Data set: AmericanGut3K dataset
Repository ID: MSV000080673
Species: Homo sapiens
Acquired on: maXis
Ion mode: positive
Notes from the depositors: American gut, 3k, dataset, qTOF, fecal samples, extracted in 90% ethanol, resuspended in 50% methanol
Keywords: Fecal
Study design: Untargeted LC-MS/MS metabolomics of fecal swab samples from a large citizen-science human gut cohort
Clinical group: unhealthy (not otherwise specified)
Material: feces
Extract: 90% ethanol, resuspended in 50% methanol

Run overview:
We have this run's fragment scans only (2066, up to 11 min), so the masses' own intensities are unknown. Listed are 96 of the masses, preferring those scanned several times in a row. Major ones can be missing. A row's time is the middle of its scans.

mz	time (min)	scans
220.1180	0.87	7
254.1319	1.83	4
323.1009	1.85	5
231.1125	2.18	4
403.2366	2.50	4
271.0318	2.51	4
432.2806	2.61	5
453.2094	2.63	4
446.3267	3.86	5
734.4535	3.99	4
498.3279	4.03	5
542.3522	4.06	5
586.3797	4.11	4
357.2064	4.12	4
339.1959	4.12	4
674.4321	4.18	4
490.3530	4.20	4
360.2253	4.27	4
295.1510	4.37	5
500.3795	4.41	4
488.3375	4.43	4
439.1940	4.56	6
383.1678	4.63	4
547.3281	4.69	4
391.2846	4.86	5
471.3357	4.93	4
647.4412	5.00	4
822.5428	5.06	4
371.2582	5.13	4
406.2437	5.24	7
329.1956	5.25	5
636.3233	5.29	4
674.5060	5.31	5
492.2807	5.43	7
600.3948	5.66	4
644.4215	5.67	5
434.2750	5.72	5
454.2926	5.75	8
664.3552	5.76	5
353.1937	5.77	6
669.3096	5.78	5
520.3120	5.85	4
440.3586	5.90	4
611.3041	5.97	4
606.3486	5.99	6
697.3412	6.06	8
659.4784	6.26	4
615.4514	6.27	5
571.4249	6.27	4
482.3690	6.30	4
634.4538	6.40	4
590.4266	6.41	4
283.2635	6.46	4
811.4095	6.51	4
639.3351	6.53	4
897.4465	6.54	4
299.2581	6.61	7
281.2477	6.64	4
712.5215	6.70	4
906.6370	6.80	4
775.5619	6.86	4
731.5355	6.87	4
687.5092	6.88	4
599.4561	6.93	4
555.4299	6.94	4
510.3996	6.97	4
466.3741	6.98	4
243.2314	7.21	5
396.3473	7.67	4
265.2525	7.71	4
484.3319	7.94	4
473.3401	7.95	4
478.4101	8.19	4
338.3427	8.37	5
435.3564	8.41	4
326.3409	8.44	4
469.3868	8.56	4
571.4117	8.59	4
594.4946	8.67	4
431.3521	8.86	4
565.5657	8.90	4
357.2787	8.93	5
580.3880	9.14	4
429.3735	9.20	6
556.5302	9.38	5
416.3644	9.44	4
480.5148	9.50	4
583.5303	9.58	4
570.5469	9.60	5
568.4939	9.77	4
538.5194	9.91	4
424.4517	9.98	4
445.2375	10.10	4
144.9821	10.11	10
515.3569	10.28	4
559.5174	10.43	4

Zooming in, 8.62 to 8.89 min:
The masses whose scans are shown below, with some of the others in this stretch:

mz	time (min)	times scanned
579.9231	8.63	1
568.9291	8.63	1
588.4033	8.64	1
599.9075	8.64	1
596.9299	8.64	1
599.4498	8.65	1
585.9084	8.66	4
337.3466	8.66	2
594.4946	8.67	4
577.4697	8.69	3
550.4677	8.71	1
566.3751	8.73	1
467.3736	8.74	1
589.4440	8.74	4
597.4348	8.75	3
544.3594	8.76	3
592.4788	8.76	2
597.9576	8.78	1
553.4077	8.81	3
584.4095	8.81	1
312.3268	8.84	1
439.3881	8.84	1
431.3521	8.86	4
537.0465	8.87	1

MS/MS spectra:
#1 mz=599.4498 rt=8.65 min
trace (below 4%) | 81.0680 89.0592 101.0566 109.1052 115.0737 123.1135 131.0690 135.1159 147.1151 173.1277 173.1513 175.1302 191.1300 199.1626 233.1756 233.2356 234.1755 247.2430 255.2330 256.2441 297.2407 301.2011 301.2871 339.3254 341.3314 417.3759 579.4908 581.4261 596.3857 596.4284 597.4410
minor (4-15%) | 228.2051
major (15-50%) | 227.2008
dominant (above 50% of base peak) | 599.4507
Tentative composition C32H64NaO8+. (p = 0.60).
Assigned peaks: 599.4507 C32H64NaO8+ precursor | 339.3254 C22H43O2+ | 301.2011 C16H29O5+ | 227.2008 C14H27O2+ | 135.1159 C10H15+ | 131.0690 C6H11O3+

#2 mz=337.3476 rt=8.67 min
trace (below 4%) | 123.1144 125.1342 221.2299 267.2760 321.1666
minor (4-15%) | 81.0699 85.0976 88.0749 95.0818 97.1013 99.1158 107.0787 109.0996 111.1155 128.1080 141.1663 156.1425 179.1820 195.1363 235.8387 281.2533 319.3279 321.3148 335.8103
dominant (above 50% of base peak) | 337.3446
Tentative composition C23H45O+. This scan alone may not settle the call.

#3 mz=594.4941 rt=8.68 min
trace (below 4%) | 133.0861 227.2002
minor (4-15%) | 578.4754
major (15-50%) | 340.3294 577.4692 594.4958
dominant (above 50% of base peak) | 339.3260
Likely formula C32H64O8 ([M+NH4]+, ion C32H68NO8+). Some main peaks are unassigned, so the spectrum may be mixed.

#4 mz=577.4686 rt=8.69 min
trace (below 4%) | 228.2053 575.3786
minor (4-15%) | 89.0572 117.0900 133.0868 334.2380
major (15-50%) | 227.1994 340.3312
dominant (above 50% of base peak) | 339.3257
Elutes with scan 3, and the two masses fit one molecule, C32H64O8, as [M+NH4]+ there and [M+H]+ here. The ion is then C32H65O8+.
Ranked candidates for C32H64O8 [M+H]+: 0.14 CCCCCCCCCCCCCCCCCC(=O)OCCCCOCCOCCOCCOCCOCCO | 0.04 CCCCCCCCC=CCCCCCCCCOCCOCCOCCOCCOCCOCCOCCO | 0.82 none of these
Assigned peaks: 339.3257 C22H43O2+ | 227.1994 C14H27O2+ | 117.0900 C6H13O2+

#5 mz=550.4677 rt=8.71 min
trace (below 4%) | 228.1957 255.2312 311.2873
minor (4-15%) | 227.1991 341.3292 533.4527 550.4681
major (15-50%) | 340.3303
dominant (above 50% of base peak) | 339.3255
Likely formula C30H60O7 ([M+NH4]+, ion C30H64NO7+). Some main peaks are unassigned, so the spectrum may be mixed.

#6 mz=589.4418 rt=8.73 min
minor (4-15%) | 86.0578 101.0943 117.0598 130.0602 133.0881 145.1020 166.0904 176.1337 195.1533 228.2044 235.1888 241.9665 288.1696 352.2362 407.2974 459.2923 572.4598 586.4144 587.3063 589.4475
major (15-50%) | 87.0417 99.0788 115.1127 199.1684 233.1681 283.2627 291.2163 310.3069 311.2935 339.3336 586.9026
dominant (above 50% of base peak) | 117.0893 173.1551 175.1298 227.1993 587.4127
Tentative composition C36H61O6+. This scan alone may not settle the call. Some main peaks are unassigned, so the spectrum may be mixed.

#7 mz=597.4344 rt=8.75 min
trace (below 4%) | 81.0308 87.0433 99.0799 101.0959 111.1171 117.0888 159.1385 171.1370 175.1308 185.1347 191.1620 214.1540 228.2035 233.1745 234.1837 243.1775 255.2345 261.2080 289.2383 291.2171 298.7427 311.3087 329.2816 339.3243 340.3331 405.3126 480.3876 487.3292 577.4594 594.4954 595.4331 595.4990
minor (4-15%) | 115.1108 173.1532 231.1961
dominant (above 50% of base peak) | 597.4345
Tentative composition C32H62NaO8+. Another ion of the same compound would help confirm this. (p = 0.89).
Assigned peaks: 597.4345 C32H62NaO8+ precursor | 339.3243 C22H43O2+ | 329.2816 C21H38NaO+ | 291.2171 C15H31O5+ | 289.2383 C16H33O4+ | 233.1745 C12H25O4+ | 231.1961 C13H27O3+ | 173.1532 C10H21O2+ | 171.1370 C10H19O2+ | 159.1385 C9H19O2+ | 115.1108 C7H15O+ | 111.1171 C8H15+ | 101.0959 C6H13O+ | 99.0799 C6H11O+ | 87.0433 C4H7O2+ | 81.0308 C3H6NaO+

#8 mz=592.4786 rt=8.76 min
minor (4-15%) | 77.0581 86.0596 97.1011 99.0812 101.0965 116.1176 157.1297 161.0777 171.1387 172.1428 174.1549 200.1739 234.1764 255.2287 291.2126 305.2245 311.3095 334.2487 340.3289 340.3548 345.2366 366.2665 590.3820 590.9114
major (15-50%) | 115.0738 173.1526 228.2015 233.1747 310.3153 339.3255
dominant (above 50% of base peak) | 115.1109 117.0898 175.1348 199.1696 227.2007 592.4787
Tentative composition C32H66NO8+. This scan alone may not settle the call. (p = 0.78).
Assigned peaks: 592.4787 C32H66NO8+ precursor | 340.3548 C22H46NO+ | 339.3255 C22H43O2+ | 305.2245 C23H29+ | 233.1747 C12H25O4+ | 227.2007 C14H27O2+ | 199.1696 C12H23O2+ | 175.1348 C12H17N+• | 173.1526 C10H21O2+ | 171.1387 C10H19O2+ | 117.0898 C6H13O2+ | 115.1109 C7H15O+ | 101.0965 C6H13O+ | 99.0812 C6H11O+ | 97.1011 C7H13+

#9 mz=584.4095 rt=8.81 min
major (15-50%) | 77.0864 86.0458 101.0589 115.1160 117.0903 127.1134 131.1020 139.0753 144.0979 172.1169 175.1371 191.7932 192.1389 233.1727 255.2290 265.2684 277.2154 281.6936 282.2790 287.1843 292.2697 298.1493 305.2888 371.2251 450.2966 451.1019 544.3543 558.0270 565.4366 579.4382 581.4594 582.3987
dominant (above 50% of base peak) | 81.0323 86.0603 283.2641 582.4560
Fragments with one fitting formula: 86.0603 C4H8NO+. No confident formula. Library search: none.

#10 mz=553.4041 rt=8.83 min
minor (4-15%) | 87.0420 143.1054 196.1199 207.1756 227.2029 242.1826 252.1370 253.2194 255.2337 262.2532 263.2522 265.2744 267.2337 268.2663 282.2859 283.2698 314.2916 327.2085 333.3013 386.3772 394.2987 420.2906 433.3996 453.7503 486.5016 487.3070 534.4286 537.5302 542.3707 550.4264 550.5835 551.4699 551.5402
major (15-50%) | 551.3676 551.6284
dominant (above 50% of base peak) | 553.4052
Tentative composition C30H58NaO7+. Another ion of the same compound would help confirm this.

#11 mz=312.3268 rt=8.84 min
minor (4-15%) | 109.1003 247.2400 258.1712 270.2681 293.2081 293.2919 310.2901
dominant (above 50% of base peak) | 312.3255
Tentative composition C20H42NO+. This scan alone may not settle the call.

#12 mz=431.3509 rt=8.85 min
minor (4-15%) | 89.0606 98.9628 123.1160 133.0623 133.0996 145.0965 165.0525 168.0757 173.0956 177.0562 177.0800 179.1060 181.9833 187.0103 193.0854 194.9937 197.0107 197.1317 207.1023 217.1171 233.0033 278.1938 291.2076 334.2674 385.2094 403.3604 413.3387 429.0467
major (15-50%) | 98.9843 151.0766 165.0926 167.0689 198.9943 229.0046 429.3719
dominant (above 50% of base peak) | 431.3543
Tentative composition C28H47O3+.

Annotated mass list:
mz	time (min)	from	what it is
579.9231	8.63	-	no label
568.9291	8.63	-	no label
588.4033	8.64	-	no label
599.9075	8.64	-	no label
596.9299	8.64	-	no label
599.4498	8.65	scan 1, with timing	probably [M+Na]+ of the molecule that gives 594.4946 (C32H64O8)
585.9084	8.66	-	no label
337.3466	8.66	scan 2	tentatively C23H45O+
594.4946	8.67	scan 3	probably C32H64O8 [M+NH4]+ (the spectrum may be mixed)
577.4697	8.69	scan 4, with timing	probably [M+H]+ of the molecule that gives 594.4946 (C32H64O8)
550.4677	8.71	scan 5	probably C30H60O7 [M+NH4]+ (the spectrum may be mixed)
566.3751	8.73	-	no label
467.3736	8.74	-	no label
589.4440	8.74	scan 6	tentatively C36H61O6+ (the spectrum may be mixed)
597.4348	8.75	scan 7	tentatively C32H62NaO8+
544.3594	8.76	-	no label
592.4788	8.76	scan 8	tentatively C32H66NO8+
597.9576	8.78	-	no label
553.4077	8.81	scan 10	tentatively C30H58NaO7+
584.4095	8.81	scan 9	no label
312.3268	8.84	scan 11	tentatively C20H42NO+
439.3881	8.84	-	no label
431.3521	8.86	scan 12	tentatively C28H47O3+
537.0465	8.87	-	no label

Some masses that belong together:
- At 8.67 min, 3 masses probably come from one molecule, C32H64O8: 594.4946 [M+NH4]+, 577.4697 [M+H]+ and 599.4498 [M+Na]+.